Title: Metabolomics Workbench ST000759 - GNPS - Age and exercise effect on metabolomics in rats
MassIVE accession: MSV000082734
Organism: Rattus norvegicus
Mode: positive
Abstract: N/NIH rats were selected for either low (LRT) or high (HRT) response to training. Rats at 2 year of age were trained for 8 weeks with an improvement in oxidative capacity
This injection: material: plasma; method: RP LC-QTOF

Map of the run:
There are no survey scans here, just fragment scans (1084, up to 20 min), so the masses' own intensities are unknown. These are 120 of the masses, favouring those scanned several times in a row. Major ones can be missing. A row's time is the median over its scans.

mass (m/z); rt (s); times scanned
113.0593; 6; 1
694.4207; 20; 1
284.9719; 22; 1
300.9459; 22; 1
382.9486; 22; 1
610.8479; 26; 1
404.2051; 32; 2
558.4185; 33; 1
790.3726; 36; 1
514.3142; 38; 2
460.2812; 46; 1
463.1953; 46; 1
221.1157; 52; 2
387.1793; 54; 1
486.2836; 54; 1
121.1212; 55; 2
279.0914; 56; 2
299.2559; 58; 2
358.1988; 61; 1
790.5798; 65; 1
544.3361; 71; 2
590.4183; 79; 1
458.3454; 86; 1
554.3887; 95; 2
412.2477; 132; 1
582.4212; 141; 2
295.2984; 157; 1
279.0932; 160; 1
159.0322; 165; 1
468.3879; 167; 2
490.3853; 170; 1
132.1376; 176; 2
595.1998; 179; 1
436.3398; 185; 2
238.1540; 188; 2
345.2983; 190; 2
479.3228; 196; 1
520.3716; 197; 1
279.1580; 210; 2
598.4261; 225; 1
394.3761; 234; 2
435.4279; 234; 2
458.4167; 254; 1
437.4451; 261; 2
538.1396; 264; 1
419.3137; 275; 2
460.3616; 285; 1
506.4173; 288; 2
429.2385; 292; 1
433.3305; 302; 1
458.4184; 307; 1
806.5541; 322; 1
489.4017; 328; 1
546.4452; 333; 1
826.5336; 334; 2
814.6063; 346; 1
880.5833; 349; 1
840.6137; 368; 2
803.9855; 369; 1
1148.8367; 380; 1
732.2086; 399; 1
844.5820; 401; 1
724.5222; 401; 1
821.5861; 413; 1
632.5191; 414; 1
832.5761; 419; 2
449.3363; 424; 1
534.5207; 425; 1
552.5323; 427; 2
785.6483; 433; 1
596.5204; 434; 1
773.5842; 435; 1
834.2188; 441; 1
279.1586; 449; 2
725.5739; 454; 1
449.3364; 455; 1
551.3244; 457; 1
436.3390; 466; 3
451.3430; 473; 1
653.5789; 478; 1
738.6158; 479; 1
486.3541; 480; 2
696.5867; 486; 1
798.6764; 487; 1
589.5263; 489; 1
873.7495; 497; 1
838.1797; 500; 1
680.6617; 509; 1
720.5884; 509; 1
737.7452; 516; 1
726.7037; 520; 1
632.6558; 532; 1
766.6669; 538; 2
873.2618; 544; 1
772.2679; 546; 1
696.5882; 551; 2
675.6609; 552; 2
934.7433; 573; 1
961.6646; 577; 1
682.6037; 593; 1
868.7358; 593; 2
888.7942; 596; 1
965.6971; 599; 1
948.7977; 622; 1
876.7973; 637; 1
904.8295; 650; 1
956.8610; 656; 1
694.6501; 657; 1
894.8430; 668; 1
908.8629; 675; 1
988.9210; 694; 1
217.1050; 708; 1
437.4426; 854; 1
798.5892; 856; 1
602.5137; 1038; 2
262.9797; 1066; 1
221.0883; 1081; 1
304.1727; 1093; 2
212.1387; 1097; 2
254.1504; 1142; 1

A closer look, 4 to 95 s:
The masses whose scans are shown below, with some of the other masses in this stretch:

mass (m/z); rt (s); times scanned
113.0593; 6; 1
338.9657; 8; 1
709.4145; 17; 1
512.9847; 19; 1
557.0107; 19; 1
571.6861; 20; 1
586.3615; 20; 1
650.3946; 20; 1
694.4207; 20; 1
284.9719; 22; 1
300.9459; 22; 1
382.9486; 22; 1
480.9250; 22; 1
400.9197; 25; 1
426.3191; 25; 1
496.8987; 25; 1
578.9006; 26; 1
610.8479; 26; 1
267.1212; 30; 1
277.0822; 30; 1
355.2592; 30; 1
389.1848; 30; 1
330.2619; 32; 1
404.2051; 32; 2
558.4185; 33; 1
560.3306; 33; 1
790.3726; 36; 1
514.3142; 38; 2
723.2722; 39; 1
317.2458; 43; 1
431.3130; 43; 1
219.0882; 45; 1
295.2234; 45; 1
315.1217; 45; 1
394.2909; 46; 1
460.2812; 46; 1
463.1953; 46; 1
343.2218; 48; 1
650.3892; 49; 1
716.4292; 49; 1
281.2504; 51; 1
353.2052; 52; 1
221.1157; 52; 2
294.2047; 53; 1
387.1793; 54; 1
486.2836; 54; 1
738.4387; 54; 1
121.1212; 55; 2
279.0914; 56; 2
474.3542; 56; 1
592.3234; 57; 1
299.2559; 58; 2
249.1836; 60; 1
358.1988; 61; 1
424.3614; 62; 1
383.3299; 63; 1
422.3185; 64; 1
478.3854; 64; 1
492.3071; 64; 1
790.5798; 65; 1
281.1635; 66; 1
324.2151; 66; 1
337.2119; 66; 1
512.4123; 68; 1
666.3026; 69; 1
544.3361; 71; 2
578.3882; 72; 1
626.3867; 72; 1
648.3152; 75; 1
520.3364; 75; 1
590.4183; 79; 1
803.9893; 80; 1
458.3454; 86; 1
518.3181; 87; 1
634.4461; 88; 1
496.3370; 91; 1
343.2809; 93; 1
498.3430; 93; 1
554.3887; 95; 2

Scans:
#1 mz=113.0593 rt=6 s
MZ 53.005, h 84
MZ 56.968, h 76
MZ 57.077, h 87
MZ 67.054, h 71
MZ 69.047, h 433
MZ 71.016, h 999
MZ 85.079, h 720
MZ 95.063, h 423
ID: Tentative composition C6H9O2+. A better scan would help confirm this.

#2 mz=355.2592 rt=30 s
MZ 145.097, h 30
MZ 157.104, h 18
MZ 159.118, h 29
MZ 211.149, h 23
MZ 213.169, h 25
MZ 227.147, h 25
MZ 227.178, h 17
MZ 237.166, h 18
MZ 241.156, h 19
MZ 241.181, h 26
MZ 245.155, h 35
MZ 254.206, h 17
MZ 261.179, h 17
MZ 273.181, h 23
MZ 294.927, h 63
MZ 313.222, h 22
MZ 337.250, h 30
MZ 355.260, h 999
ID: Losses from the precursor: H2O to 337.250.

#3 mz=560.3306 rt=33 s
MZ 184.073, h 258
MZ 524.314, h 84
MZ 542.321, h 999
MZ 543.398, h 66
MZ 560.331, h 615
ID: Losses from the precursor: H2O to 542.321. Tentative formulas, best first: C28H51NO8P+, score 0.68; C30H46N3O7+, score 0.22. The first would be C28H50NO8P as [M+H]+. If C28H51NO8P+: fragment formulas: 542.321 C28H49NO7P+, 524.314 C28H47NO6P+, 184.073 C5H15NO4P+.

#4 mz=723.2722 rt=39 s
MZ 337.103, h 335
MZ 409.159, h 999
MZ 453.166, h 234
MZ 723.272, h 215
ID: Tentative formulas, best first: C35H48O14P+, score 0.08.

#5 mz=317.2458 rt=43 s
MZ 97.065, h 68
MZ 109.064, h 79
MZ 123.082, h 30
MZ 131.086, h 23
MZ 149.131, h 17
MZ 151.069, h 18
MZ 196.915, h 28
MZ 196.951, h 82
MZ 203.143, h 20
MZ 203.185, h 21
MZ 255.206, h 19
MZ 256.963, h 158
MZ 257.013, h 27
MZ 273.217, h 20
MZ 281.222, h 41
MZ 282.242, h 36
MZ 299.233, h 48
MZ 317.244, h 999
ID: By mass alone: 97.065 C6H9O+.

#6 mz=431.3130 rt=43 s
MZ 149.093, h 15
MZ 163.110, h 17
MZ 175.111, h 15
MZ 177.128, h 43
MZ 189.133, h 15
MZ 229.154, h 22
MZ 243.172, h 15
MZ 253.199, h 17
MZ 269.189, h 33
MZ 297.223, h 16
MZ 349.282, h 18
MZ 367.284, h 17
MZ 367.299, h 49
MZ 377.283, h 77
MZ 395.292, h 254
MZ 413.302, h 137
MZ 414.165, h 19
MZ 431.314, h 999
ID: [M+H]+ of C27H42O4; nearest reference CC(CCCC(C)C1CCC2C3C(O)CC4=CC(=O)CCC4(C)C3CCC12C)C(=O)O, or a close isomer. (Lipids and lipid-like molecules / Steroids and steroid derivatives).
Annotated peaks: m/z 175.111 C12H15O+; m/z 177.128 C12H17O+; m/z 269.189 C19H25O+; m/z 297.223 C21H29O+; m/z 367.299 C26H39O+ (CH2O2 + H2O lost); m/z 377.283 C27H37O+ (3 H2O lost); m/z 395.292 C27H39O2+ (2 H2O lost); m/z 413.302 C27H41O3+ (H2O lost); m/z 431.314 C27H43O4+ (precursor)

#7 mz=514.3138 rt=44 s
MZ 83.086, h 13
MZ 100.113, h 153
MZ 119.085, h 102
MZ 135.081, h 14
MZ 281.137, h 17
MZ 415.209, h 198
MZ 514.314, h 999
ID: Tentative formulas, best first: C30H44NO6+, score 0.54. If C30H44NO6+: fragments: 415.209 C24H31O6+, 281.137 C15H21O5+, 135.081 C9H11O+, 119.085 C9H11+, 100.113 C6H14N+, 83.086 C6H11+.

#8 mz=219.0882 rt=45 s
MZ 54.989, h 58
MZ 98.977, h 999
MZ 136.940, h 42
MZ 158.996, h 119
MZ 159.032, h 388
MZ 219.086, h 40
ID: Reads as metal adduct ion.

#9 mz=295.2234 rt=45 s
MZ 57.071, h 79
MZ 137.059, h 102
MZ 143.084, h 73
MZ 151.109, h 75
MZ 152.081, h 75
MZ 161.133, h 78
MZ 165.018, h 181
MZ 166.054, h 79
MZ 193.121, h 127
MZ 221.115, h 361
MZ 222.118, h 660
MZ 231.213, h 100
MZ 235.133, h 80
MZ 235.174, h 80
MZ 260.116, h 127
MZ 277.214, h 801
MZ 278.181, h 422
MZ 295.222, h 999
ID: Losses from the precursor: H2O to 277.214. By mass alone: 57.071 C4H9+.

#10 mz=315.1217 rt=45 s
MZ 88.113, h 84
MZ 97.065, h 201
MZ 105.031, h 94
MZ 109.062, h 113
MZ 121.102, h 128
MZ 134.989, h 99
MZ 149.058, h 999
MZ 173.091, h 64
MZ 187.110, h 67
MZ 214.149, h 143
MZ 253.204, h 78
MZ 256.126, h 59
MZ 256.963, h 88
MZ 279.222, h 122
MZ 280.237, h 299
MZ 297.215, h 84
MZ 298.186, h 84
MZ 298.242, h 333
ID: Tentative composition C18H19O5+.
Annotated peaks: m/z 97.065 C6H9O+; m/z 121.102 C9H13+; m/z 149.058 C9H9O2+; m/z 187.110 C13H15O+
Candidates for C18H18O5 [M+H]+, with the chance of each: 0.47 Diethylene glycol dibenzoate, O=C(OCCOCCOC(=O)c1ccccc1)c1ccccc1; 0.53 none of these

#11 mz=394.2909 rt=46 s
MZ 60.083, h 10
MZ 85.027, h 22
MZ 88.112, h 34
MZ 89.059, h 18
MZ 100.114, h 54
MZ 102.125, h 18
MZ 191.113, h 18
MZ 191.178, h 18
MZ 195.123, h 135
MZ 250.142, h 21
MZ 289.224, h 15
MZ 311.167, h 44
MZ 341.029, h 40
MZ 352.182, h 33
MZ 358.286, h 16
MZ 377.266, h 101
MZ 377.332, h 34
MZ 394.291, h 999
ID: Losses from the precursor: NH3 to 377.266. By mass alone: 89.059 C4H9O2+, 88.112 C5H14N+.

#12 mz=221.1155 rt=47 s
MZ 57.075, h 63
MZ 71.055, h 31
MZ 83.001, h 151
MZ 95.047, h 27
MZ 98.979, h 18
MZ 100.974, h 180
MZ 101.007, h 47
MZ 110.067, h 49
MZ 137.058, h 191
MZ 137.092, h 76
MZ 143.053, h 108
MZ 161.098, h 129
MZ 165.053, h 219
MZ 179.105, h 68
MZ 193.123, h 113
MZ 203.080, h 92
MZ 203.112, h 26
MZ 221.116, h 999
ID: Tentative composition C13H17O3+.

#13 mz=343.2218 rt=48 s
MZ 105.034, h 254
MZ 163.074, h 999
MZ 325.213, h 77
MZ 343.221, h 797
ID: Tentative formulas, best first: C17H31N2O5+, score 0.54. The first would be C17H30N2O5 as [M+H]+. If C17H31N2O5+: fragment formulas: 325.213 C17H29N2O4+, 163.074 C10H11O2+, 105.034 C7H5O+.

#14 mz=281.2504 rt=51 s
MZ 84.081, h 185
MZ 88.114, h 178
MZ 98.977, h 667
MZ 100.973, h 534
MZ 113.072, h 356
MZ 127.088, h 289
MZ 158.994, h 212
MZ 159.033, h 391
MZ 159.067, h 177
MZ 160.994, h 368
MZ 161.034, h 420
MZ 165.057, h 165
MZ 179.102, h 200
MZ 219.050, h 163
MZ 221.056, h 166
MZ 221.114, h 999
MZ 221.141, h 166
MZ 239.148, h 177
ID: No annotation.

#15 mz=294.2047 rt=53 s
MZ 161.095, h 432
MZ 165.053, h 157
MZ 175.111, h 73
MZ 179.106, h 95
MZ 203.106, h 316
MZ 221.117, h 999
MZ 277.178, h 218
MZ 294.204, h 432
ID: Composition C17H28NO3+; not identified further. Class: Benzene and substituted derivatives.
Annotated peaks: m/z 161.095 C11H13O+; m/z 165.053 C9H9O3+; m/z 175.111 C12H15O+; m/z 179.106 C11H15O2+; m/z 221.117 C13H17O3+ (C4H11N lost); m/z 277.178 C17H25O3+ (NH3 lost); m/z 294.204 C17H28NO3+ (precursor)

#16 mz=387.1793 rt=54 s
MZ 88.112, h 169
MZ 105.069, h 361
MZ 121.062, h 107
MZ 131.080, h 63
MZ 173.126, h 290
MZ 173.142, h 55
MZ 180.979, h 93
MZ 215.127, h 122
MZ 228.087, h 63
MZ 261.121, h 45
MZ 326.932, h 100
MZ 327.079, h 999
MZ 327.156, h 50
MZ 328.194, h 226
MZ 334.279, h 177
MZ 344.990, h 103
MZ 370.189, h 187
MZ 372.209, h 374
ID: Tentative composition C22H27O6+. Some main peaks are unassigned, so the spectrum may be mixed.

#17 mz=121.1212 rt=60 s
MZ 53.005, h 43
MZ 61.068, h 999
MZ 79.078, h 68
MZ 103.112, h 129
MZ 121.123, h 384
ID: Tentative composition C6H17O2+. Some main peaks are unassigned, so the spectrum may be mixed.

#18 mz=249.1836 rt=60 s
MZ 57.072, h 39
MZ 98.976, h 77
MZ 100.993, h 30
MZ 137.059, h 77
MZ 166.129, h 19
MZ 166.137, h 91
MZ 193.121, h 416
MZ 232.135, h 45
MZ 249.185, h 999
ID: Losses from the precursor: C4H8 to 193.121. Tentative formulas, best first: C16H25O2+, score 0.37.

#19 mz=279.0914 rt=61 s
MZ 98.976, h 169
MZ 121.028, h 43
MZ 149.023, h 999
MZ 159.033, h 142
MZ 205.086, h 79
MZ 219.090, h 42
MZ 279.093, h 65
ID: Composition C18H16OP+; not identified further. Some main peaks are unassigned, so the spectrum may be mixed.

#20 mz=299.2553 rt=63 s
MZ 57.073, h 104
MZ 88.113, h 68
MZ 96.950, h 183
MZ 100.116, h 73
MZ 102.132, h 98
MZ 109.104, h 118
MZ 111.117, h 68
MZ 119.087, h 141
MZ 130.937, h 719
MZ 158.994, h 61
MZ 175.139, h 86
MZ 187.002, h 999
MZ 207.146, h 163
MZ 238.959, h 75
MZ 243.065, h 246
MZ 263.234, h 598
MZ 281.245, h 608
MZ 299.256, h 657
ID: Composition C18H35O3+; not identified further. A better scan would help confirm this.

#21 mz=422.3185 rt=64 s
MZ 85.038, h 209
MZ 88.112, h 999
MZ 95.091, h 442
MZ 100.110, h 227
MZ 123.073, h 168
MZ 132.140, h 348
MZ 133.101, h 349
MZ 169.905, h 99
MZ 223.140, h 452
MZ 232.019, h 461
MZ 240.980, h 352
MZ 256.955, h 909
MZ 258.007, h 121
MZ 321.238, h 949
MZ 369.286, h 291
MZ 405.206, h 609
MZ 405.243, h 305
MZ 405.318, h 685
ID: By mass alone: 133.101 C10H13+, 88.112 C5H14N+.

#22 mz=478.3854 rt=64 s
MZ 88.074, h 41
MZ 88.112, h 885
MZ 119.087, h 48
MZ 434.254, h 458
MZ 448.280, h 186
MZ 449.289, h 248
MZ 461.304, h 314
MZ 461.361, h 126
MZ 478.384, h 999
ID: Tentative composition C29H52NO4+.

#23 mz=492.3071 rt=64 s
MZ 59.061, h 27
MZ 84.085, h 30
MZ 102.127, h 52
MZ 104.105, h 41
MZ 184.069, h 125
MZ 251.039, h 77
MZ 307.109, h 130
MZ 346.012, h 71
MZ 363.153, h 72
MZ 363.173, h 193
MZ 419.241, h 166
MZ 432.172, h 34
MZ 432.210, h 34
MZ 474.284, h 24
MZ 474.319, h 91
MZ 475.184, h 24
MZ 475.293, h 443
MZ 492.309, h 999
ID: By mass alone: 102.127 C6H16N+, 59.061 C2H7N2+.

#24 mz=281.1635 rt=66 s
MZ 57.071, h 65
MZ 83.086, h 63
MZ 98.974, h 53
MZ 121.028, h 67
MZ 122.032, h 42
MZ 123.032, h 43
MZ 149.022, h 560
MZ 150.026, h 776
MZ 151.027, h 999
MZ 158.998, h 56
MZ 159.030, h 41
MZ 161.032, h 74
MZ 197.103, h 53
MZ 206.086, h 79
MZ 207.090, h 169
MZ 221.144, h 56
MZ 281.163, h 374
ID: By mass alone: 83.086 C6H11+, 57.071 C4H9+.

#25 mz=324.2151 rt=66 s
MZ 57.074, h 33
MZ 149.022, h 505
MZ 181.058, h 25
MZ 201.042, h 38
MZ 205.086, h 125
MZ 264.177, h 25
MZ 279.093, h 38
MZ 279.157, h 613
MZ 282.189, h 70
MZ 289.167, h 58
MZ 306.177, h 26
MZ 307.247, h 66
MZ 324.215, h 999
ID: Composition C18H30NO4+; not identified further. Class: Benzene and substituted derivatives.
Annotated peaks: m/z 149.022 C8H5O3+; m/z 279.157 C16H23O4+ (C2H7N lost); m/z 324.215 C18H30NO4+ (precursor)

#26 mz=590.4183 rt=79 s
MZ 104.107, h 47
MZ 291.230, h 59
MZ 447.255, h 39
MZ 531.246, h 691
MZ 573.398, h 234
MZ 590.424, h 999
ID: Composition C31H60NO9+; not identified further.

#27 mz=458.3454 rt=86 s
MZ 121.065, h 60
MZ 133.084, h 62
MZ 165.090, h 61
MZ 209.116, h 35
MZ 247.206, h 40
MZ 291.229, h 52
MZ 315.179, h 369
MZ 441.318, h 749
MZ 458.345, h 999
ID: C25H48NO6+; most likely C25H44O6 as [M+NH4]+. No structure assigned. Class: Benzene and substituted derivatives.
Annotated peaks: m/z 121.065 C8H9O+; m/z 165.090 C10H13O2+; m/z 209.116 C12H17O3+; m/z 247.206 C17H27O+; m/z 315.179 C16H27O6+; m/z 441.318 C25H45O6+ (NH3 lost); m/z 458.345 C25H48NO6+ (precursor)
Candidates for C25H44O6 [M+NH4]+, with the chance of each: 0.50 CCCCCCC(C)(C)c1ccc(OCCOCCOCCOCCOCCO)cc1; 0.06 CCCCCCCCCc1ccc(OCCOCCOCCOCCOCCO)cc1; 0.04 CCC(C)CCC(CC)c1ccc(OCCOCCOCCOCCOCCO)cc1; 0.04 CCCCCC(C)(CC)c1ccc(OCCOCCOCCOCCOCCO)cc1; 0.36 none of these

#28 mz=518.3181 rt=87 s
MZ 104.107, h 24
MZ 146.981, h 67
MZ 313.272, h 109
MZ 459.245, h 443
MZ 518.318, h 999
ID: Composition C24H50NNaO7P+; not identified further. Class: Glycerophospholipids.
Annotated peaks: m/z 104.107 C5H14NO+; m/z 146.981 C2H5NaO4P+; m/z 313.272 C19H37O3+; m/z 459.245 C21H41NaO7P+ (C3H9N lost); m/z 518.318 C24H50NNaO7P+ (precursor)

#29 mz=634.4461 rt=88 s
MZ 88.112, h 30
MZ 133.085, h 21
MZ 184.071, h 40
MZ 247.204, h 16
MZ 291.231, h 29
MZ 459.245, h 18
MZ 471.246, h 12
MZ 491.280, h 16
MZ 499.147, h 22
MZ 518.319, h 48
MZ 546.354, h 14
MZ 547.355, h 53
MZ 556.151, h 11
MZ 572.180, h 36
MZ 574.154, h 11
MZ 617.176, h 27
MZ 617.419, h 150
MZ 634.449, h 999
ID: Tentative composition C33H64NO10+. A better scan would help confirm this.

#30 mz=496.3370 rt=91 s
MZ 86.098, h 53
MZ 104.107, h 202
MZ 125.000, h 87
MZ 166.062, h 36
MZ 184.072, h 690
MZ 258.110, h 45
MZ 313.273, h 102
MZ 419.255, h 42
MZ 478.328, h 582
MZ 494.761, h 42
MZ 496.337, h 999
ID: Level 3: LPC 16:0 | C24H50NO7P | [M+H]+.
Annotated peaks: m/z 104.107 C5H14NO+; m/z 125.000 C2H6O4P+; m/z 166.062 C5H13NO3P+; m/z 184.072 C5H15NO4P+; m/z 258.110 C8H21NO6P+; m/z 313.273 C19H37O3+; m/z 419.255 C21H40O6P+; m/z 478.328 C24H49NO6P+ (H2O lost); m/z 496.337 C24H51NO7P+ (precursor)

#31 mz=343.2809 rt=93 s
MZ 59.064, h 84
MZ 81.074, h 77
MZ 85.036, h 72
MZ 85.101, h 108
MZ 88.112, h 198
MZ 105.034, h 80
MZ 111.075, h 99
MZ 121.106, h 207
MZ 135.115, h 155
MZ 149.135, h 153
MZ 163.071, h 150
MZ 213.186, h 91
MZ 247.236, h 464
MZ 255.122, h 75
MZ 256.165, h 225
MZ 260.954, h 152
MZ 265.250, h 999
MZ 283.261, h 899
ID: Losses from the precursor: C2H4O2 to 283.261. By mass alone: 88.112 C5H14N+, 85.101 C6H13+.

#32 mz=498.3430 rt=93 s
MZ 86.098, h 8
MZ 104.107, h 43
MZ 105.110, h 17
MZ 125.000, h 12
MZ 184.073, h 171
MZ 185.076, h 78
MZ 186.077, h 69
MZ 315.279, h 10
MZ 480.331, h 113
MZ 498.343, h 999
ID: Tentative composition C24H51NO7P+. Class: Glycerophospholipids. The selected precursor is its M+2 isotope peak.

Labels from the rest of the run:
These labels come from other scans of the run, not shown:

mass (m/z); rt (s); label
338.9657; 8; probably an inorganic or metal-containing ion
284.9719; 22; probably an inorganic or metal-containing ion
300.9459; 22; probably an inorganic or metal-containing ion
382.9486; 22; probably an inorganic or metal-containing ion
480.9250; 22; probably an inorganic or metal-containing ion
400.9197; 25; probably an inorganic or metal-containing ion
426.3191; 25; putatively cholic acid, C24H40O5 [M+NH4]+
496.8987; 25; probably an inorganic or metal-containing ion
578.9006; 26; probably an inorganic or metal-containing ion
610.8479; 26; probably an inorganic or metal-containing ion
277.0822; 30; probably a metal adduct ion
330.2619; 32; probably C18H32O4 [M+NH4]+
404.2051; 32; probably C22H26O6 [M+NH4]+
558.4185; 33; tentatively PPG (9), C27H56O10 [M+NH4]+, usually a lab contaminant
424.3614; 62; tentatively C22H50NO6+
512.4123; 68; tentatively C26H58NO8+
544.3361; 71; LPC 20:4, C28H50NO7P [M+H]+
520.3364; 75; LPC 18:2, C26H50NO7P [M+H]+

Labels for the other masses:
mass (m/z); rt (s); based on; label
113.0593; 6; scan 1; tentatively C6H9O2+
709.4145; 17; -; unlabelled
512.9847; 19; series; likely an ethoxylated polymer, in a series with steps of C2H4O
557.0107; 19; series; likely an ethoxylated polymer, in a series with steps of C2H4O
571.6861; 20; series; likely an ethoxylated polymer, in a series with steps of C2H4O
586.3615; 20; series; likely an ethoxylated polymer, in a series with steps of C2H4O
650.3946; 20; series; likely an ethoxylated polymer, in a series with steps of C2H4O
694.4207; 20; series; likely an ethoxylated polymer, in a series with steps of C2H4O
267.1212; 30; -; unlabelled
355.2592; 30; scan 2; unlabelled
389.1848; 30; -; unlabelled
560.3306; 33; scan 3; unlabelled
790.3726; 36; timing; probably [2M+NH4]+ of the molecule that gives 404.2051 (C22H26O6)
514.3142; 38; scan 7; unlabelled
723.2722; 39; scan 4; unlabelled
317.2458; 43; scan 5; unlabelled
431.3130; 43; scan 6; tentatively CC(CCCC(C)C1CCC2C3C(O)CC4=CC(=O)CCC4(C)C3CCC12C)C(=O)O or an isomer, C27H42O4 [M+H]+
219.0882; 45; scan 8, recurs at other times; probably a metal adduct ion (perhaps background, or a peak's tail)
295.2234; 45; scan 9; unlabelled
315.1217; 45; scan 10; tentatively C18H19O5+
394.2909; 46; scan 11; unlabelled
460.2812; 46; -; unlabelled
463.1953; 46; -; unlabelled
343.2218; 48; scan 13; unlabelled
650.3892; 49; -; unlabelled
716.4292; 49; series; likely an ethoxylated polymer, in a series with steps of C2H4O
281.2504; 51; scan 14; unlabelled
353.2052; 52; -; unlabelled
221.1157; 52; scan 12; tentatively C13H17O3+
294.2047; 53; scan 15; C17H28NO3+
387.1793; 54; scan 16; tentatively C22H27O6+ (the spectrum may be mixed)
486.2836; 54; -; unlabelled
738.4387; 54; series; likely an ethoxylated polymer, in a series with steps of C2H4O
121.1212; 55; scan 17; tentatively C6H17O2+ (the spectrum may be mixed)
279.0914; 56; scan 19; probably C18H16OP+ (the spectrum may be mixed)
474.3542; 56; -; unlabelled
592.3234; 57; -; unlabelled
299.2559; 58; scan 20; probably C18H35O3+
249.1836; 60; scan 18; unlabelled
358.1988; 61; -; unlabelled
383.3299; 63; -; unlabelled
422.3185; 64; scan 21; unlabelled
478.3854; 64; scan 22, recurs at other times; tentatively C29H52NO4+ (perhaps background, or a peak's tail)
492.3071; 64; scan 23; unlabelled
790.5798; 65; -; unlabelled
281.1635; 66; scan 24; unlabelled
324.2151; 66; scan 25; C18H30NO4+
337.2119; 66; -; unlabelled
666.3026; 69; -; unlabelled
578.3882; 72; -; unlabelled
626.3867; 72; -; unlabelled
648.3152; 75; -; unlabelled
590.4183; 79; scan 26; probably C31H60NO9+
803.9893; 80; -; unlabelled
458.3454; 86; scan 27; probably C25H44O6 [M+NH4]+
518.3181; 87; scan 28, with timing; probably [M+Na]+ of the molecule that gives 496.3370 (LPC 16:0)
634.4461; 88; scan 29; tentatively C33H64NO10+
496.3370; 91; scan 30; LPC 16:0, C24H50NO7P [M+H]+
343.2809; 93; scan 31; unlabelled
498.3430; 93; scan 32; perhaps an isotope peak of C24H51NO7P+
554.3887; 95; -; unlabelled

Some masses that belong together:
- At 32 s, 2 masses probably come from one molecule, C22H26O6: 404.2051 [M+NH4]+ and 790.3726 [2M+NH4]+.
- At 91 s, 2 masses probably come from one molecule, LPC 16:0 (C24H50NO7P): 496.3370 [M+H]+ and 518.3181 [M+Na]+.